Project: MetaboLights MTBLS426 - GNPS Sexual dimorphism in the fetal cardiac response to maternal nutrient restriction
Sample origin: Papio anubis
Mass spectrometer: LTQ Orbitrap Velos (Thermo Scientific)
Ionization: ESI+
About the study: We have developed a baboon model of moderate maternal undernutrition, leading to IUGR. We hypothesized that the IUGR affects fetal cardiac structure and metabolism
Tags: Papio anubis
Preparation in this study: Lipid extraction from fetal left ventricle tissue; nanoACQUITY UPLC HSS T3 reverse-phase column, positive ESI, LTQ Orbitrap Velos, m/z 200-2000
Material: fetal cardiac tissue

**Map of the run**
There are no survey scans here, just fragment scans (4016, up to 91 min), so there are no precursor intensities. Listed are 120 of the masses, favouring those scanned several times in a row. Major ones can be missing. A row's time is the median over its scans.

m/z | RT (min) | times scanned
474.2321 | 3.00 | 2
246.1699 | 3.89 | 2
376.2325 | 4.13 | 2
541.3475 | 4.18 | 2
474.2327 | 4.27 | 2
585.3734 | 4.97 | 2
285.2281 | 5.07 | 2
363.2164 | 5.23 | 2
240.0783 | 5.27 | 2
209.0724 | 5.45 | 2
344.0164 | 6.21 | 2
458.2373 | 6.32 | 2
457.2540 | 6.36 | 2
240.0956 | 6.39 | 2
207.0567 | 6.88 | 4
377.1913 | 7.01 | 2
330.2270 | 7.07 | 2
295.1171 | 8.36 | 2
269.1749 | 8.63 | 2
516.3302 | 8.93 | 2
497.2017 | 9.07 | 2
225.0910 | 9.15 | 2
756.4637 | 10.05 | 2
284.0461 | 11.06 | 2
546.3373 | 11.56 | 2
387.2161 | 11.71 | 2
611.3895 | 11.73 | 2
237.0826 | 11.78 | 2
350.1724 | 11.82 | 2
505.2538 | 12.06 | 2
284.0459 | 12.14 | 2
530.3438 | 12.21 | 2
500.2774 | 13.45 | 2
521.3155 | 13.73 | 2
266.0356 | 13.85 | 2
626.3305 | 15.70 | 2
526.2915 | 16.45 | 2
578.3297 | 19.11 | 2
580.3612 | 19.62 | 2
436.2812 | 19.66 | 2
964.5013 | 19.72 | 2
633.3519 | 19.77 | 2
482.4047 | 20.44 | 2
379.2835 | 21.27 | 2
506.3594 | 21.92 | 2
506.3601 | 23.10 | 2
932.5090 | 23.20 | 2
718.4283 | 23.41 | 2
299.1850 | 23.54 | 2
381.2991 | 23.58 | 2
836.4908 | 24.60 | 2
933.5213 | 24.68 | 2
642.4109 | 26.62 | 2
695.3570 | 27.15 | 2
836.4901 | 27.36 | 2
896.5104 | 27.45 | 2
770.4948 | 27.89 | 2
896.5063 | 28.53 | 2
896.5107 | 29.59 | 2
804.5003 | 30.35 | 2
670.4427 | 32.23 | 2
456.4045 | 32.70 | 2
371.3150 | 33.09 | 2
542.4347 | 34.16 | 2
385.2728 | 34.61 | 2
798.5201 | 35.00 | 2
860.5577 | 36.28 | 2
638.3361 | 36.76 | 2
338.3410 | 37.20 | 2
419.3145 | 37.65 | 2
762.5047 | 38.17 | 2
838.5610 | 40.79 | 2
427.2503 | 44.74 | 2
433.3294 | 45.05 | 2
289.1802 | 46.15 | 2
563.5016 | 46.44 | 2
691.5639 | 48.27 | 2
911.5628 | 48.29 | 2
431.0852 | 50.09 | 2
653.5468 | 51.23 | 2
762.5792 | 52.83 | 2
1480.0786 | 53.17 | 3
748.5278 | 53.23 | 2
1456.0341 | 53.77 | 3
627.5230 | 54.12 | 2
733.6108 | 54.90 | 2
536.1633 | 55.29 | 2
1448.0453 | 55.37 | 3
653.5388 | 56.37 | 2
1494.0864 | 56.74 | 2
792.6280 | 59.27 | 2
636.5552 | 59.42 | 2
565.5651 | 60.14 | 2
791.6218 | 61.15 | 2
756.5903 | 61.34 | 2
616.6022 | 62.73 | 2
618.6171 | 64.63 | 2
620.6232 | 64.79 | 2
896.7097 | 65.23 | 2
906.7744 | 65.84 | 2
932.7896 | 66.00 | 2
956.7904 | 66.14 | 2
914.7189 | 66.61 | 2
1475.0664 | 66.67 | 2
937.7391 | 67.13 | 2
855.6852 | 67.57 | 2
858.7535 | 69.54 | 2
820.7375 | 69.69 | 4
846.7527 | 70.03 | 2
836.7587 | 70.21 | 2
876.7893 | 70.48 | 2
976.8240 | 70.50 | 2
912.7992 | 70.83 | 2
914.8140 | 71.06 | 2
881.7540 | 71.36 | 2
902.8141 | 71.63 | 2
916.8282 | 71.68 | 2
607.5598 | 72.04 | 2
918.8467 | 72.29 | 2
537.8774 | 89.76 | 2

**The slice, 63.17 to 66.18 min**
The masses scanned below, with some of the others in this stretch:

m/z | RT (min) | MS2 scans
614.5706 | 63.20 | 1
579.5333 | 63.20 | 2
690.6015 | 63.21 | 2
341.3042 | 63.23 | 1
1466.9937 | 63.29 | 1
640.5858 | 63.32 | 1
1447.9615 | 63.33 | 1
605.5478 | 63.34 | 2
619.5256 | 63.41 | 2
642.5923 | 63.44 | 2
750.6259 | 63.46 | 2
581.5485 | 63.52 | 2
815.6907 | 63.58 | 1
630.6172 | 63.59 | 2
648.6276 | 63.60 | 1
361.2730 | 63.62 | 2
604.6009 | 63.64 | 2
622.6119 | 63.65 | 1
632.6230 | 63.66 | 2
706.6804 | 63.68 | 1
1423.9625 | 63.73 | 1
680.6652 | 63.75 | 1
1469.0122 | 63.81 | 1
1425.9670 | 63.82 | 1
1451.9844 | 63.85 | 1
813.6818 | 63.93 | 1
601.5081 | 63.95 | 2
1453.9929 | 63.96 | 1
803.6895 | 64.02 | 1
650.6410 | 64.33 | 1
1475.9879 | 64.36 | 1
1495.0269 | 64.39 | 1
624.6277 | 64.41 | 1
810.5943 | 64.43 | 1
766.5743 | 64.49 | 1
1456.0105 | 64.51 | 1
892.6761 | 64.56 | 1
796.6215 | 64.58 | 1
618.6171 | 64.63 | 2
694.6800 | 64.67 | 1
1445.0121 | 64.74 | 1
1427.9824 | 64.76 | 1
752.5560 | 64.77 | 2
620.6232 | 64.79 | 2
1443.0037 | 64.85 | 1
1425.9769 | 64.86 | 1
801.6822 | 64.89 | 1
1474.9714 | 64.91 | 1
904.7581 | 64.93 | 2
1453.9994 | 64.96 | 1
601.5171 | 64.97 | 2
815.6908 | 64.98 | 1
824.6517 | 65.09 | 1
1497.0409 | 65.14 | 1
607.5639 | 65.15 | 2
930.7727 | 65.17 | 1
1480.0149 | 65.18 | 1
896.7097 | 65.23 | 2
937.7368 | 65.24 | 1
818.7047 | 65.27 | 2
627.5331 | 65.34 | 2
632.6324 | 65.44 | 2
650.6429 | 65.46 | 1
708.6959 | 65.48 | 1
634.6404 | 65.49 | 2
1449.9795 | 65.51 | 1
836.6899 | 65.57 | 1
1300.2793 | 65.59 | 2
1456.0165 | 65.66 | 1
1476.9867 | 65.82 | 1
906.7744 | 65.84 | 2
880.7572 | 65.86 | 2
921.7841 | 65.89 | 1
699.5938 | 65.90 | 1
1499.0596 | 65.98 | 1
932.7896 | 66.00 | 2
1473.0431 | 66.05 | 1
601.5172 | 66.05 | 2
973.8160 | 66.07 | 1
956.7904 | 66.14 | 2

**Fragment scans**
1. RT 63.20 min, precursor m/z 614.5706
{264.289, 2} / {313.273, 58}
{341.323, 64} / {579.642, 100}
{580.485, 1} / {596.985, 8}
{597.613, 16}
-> Tentative composition C37H76NO5+.

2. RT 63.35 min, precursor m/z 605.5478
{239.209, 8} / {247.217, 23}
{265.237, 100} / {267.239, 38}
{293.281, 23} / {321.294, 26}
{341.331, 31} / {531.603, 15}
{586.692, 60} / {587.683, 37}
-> Composition C39H73O4+; not identified further. This scan alone may not settle the call. Some main peaks are unassigned, so the spectrum may be mixed.

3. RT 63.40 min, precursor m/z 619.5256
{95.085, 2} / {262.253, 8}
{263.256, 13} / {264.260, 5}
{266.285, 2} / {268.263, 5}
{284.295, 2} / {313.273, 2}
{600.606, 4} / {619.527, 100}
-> Tentative composition C37H72NaO5+. This scan alone may not settle the call.

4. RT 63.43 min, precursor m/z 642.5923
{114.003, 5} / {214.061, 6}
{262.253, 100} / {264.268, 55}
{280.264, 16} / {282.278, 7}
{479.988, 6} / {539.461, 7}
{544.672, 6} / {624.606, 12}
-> Formula candidates: C41H76N3O2+, score 0.43.

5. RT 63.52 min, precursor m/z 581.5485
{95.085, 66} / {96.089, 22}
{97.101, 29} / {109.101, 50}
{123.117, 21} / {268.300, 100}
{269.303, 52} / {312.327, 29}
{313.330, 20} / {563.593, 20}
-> Tentative composition C37H73O4+. Some main peaks are unassigned, so the spectrum may be mixed.

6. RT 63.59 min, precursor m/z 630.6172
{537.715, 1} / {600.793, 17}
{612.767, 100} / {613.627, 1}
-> Composition C42H80NO2+; not identified further. This scan alone may not settle the call. Some main peaks are unassigned, so the spectrum may be mixed.

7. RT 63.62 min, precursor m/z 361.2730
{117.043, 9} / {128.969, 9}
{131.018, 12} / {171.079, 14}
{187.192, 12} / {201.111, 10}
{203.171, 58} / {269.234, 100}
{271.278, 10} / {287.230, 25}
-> Tentative composition C23H37O3+. Some main peaks are unassigned, so the spectrum may be mixed.

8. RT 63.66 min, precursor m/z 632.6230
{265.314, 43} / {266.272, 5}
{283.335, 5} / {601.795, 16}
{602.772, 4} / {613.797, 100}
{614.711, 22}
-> Tentative composition C42H80NO2+. The selected precursor is its M+2 isotope peak.

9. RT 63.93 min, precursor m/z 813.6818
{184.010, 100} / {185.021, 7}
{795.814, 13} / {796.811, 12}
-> Tentative composition C47H94N2O6P+.

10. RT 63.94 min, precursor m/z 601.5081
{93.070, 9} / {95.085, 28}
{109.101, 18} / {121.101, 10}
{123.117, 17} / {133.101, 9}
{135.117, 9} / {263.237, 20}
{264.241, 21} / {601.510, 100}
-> Low-mass fragments fit 135.117 C10H15+, 133.101 C10H13+, 123.117 C9H15+, 121.101 C9H13+, 109.101 C8H13+, 95.085 C7H11+, 93.070 C7H9+.

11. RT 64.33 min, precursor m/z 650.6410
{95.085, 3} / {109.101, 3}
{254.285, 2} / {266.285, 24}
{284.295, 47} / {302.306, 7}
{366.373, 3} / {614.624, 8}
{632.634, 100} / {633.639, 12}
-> A weak lead: Cer 42:1;O2, C42H83NO3, [M+H]+. (p = 0.67).
Fragment ions:
m/z 266.285 C18H36N+
m/z 284.295 C18H38NO+
m/z 302.306 C18H40NO2+
m/z 614.624 C42H80NO+ (2 H2O lost)
m/z 632.634 C42H82NO2+ (H2O lost)

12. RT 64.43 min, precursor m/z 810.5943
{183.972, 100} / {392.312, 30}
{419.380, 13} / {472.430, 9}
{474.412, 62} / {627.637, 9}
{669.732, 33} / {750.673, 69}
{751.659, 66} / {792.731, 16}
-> Tentative composition C46H85NO8P+. This scan alone may not settle the call. Some main peaks are unassigned, so the spectrum may be mixed.

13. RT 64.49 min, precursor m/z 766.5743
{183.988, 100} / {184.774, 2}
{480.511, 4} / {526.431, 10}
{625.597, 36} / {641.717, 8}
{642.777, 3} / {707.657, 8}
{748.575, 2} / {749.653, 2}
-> Tentative composition C44H81NO7P+. This scan alone may not settle the call.

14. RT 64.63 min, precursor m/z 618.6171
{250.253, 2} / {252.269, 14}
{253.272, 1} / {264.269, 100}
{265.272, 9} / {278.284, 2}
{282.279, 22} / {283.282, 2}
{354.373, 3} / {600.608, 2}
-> The fragments point to ceramide: Cer 18:1;O2/23:0, C41H81NO3, [M+H-H2O]+.
Fragment ions:
m/z 252.269 C17H34N+
m/z 264.269 C18H34N+
m/z 282.279 C18H36NO+

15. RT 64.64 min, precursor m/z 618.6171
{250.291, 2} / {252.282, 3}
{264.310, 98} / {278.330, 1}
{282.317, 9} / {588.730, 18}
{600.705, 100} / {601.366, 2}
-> Tentative composition C41H80NO2+. This scan alone may not settle the call. Some main peaks are unassigned, so the spectrum may be mixed.

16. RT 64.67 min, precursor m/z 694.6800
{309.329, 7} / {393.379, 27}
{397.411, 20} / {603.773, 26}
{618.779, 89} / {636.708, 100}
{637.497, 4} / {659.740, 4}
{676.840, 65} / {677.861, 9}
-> Likely inorganic or metal-containing ion. (p = 0.65)

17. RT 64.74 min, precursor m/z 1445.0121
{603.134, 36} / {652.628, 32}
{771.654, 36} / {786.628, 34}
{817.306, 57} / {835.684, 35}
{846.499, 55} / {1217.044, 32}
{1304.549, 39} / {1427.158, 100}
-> Tentative composition C79H146NO17P2+. The selected precursor is its M+2 isotope peak.

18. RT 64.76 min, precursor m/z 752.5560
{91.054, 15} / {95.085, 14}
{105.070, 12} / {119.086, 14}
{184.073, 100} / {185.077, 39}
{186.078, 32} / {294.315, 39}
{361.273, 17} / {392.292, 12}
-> Composition C43H79NO7P+; not identified further. (p = 0.99). Class: Glycerophospholipids.
Fragment ions:
m/z 91.054 C7H7+
m/z 95.085 C7H11+
m/z 105.070 C8H9+
m/z 119.086 C9H11+
m/z 184.073 C5H15NO4P+
m/z 294.315 C20H40N+
m/z 361.273 C23H37O3+

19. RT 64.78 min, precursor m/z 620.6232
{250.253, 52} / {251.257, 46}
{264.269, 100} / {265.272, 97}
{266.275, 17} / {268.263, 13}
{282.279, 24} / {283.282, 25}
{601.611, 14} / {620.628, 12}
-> Tentative composition C41H80NO2+. The selected precursor is its M+2 isotope peak.

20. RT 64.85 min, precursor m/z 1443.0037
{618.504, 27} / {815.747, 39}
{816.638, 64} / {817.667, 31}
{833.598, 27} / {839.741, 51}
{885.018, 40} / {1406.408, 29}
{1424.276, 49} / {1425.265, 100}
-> Tentative composition C79H146NO17P2+. Some main peaks are unassigned, so the spectrum may be mixed.

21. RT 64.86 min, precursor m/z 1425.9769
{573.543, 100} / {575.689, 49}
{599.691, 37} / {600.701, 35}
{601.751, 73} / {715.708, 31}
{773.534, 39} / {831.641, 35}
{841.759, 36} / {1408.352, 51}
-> Tentative composition C79H143O17P2+. Another ion of the same compound would help confirm this. Some main peaks are unassigned, so the spectrum may be mixed.

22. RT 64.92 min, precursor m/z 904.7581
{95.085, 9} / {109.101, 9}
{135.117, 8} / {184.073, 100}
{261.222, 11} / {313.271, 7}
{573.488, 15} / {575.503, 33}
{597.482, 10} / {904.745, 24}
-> Low-mass fragments fit 135.117 C10H15+, 109.101 C8H13+, 95.085 C7H11+.

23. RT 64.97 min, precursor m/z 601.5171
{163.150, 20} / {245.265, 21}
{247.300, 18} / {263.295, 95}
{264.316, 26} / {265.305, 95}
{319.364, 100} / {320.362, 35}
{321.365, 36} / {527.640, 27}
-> Tentative composition C39H69O4+. This scan alone may not settle the call. Some main peaks are unassigned, so the spectrum may be mixed.

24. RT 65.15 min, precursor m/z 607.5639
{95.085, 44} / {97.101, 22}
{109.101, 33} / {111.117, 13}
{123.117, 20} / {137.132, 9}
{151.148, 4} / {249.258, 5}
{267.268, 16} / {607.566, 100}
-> Composition C39H75O4+; not identified further. (p = 1.00). Class: Glycerolipids.
Fragment ions:
m/z 95.085 C7H11+
m/z 97.101 C7H13+
m/z 109.101 C8H13+
m/z 111.117 C8H15+
m/z 123.117 C9H15+
m/z 137.132 C10H17+
m/z 151.148 C11H19+
m/z 249.258 C18H33+
m/z 267.268 C18H35O+
m/z 607.566 C39H75O4+ (precursor)

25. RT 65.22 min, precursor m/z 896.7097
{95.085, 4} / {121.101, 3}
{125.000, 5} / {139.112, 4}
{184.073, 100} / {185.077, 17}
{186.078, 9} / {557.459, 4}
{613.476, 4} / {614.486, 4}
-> phosphatidylcholine; PC 44:3; C52H98NO8P; [M+H]+.
Fragment ions:
m/z 125.000 C2H6O4P+
m/z 139.112 C9H15O+
m/z 184.073 C5H15NO4P+

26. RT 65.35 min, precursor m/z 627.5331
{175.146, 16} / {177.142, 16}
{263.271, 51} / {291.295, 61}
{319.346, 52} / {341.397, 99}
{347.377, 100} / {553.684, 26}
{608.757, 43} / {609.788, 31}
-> Composition C41H71O4+; not identified further. This scan alone may not settle the call. Some main peaks are unassigned, so the spectrum may be mixed.

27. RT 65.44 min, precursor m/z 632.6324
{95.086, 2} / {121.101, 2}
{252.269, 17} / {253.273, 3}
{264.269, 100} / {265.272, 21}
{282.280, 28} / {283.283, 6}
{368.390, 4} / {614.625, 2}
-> Lipid: Cer 18:1;O2/24:0 (C42H83NO3, [M+H-H2O]+). Double-bond positions are not determined.
Fragment ions:
m/z 252.269 C17H34N+
m/z 264.269 C18H34N+
m/z 282.280 C18H36NO+

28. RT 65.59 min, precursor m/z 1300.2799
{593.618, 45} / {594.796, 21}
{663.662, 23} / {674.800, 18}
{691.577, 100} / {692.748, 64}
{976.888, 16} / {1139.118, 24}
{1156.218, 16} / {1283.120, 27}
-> Tentative composition C84H167N2O6+. Another ion of the same compound would help confirm this. Some main peaks are unassigned, so the spectrum may be mixed.

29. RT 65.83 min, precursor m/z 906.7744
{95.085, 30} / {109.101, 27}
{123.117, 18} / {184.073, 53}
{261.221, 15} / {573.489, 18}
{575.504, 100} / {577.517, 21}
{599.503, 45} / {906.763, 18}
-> Low-mass fragments fit 123.117 C9H15+, 109.101 C8H13+, 95.085 C7H11+.

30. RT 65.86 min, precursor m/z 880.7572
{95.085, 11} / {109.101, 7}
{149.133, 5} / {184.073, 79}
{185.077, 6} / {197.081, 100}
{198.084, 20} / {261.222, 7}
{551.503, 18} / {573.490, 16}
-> Low-mass fragments fit 149.133 C11H17+, 109.101 C8H13+, 95.085 C7H11+.

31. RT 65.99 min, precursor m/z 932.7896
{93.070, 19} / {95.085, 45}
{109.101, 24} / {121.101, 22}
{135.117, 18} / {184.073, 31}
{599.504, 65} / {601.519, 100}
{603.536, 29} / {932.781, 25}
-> Low-mass fragments fit 135.117 C10H15+, 121.101 C9H13+, 109.101 C8H13+, 95.085 C7H11+, 93.070 C7H9+.

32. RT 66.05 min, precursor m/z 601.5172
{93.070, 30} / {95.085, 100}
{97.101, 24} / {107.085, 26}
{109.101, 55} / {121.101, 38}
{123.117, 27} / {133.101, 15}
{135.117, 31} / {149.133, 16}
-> Ion C39H69O4+, likely [M+H-H2O]+ of C39H70O5; structure open. (p = 0.83).
Fragment ions:
m/z 93.070 C7H9+
m/z 95.085 C7H11+
m/z 97.101 C7H13+
m/z 107.085 C8H11+
m/z 109.101 C8H13+
m/z 121.101 C9H13+
m/z 123.117 C9H15+
m/z 133.101 C10H13+
m/z 135.117 C10H15+
m/z 149.133 C11H17+

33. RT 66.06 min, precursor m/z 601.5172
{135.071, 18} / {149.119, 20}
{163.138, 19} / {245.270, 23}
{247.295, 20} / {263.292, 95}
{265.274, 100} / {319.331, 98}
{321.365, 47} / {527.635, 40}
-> Tentative composition C39H69O4+. This scan alone may not settle the call. Some main peaks are unassigned, so the spectrum may be mixed.

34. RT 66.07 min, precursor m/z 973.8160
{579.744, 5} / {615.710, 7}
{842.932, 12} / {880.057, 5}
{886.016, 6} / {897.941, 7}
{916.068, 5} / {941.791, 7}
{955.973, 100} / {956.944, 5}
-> Composition C59H109N2O8+; not identified further. Another ion of the same compound would help confirm this. Some main peaks are unassigned, so the spectrum may be mixed.

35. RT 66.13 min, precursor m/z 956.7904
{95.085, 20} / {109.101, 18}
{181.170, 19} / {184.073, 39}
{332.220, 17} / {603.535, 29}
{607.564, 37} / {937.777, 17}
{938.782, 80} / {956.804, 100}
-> Precursor loses H2O to 938.782. Low-mass fragments fit 109.101 C8H13+, 95.085 C7H11+.

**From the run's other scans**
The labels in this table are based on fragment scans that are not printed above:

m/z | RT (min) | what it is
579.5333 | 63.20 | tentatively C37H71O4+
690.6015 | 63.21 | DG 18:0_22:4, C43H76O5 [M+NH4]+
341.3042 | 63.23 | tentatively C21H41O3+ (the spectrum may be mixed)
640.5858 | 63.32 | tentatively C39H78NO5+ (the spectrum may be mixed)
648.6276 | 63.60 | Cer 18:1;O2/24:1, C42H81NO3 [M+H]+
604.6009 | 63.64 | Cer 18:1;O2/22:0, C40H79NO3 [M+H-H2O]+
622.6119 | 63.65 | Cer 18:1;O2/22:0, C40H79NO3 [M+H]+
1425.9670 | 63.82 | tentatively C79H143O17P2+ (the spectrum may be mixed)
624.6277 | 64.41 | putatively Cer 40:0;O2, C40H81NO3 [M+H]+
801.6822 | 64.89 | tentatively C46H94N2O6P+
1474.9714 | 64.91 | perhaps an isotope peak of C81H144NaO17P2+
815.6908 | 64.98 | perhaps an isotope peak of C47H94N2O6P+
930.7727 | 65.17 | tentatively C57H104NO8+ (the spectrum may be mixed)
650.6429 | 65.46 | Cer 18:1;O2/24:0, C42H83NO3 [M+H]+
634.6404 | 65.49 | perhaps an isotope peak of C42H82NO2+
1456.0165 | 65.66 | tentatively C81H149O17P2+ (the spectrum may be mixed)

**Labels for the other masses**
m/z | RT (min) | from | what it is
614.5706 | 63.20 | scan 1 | tentatively C37H76NO5+
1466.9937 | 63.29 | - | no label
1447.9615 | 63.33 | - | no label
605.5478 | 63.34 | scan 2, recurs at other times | probably C39H73O4+ (the spectrum may be mixed) (perhaps background, or a peak's tail)
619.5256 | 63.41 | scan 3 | tentatively C37H72NaO5+
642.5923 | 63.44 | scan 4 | no label
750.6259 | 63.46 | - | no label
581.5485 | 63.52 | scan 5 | tentatively C37H73O4+ (the spectrum may be mixed)
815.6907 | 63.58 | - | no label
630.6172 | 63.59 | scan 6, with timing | probably [M+H-H2O]+ of the molecule that gives 648.6276 (Cer 18:1;O2/24:1)
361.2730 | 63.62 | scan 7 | tentatively C23H37O3+ (the spectrum may be mixed)
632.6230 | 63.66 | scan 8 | perhaps an isotope peak of C42H80NO2+
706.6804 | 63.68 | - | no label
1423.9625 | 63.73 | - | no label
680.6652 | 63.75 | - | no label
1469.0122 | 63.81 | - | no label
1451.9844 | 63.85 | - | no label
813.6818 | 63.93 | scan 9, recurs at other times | tentatively C47H94N2O6P+ (perhaps background, or a peak's tail)
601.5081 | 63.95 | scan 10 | no label
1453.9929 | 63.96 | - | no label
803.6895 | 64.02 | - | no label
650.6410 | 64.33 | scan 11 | tentatively Cer 42:1;O2, C42H83NO3 [M+H]+
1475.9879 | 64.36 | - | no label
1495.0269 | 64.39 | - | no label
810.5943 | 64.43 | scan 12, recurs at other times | tentatively C46H85NO8P+ (the spectrum may be mixed) (perhaps background, or a peak's tail)
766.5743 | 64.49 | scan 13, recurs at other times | tentatively C44H81NO7P+ (perhaps background, or a peak's tail)
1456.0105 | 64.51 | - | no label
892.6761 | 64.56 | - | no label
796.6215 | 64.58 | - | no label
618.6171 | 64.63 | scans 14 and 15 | Cer 18:1;O2/23:0, C41H81NO3 [M+H-H2O]+
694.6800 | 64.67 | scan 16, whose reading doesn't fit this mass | no label
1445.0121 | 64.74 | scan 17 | perhaps an isotope peak of C79H146NO17P2+
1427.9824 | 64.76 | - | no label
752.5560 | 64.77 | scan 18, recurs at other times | C43H79NO7P+ (perhaps background, or a peak's tail)
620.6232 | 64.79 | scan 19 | perhaps an isotope peak of C41H80NO2+
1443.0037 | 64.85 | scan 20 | tentatively C79H146NO17P2+ (the spectrum may be mixed)
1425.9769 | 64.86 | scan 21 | tentatively C79H143O17P2+ (the spectrum may be mixed)
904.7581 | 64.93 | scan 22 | no label
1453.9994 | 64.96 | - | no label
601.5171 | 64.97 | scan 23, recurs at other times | tentatively C39H69O4+ (the spectrum may be mixed) (perhaps background, or a peak's tail)
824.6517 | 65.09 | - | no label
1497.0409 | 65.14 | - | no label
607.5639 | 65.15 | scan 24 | C39H75O4+
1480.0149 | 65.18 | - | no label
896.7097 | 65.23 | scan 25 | PC 44:3, C52H98NO8P [M+H]+
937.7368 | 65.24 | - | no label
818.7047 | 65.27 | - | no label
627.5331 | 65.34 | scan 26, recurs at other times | probably C41H71O4+ (the spectrum may be mixed) (perhaps background, or a peak's tail)
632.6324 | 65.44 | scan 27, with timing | probably [M+H-H2O]+ of the molecule that gives 650.6429 (Cer 18:1;O2/24:0)
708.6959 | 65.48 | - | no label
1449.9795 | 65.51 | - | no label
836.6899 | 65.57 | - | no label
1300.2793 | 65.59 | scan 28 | tentatively C84H167N2O6+ (the spectrum may be mixed)
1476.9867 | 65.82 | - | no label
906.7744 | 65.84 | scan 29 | no label
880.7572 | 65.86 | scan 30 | no label
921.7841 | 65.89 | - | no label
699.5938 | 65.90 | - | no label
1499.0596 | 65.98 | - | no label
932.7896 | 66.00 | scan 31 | no label
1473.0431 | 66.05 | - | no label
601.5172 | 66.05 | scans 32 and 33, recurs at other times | probably C39H70O5 [M+H-H2O]+ (perhaps background, or a peak's tail)
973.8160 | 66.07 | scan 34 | probably C59H109N2O8+ (the spectrum may be mixed)
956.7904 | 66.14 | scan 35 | no label

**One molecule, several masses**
- At 63.60 min, 2 masses probably come from one molecule, Cer 18:1;O2/24:1 (C42H81NO3): 648.6276 [M+H]+ and 630.6172 [M+H-H2O]+.
- At 65.46 min, 2 masses probably come from one molecule, Cer 18:1;O2/24:0 (C42H83NO3): 650.6429 [M+H]+ and 632.6324 [M+H-H2O]+.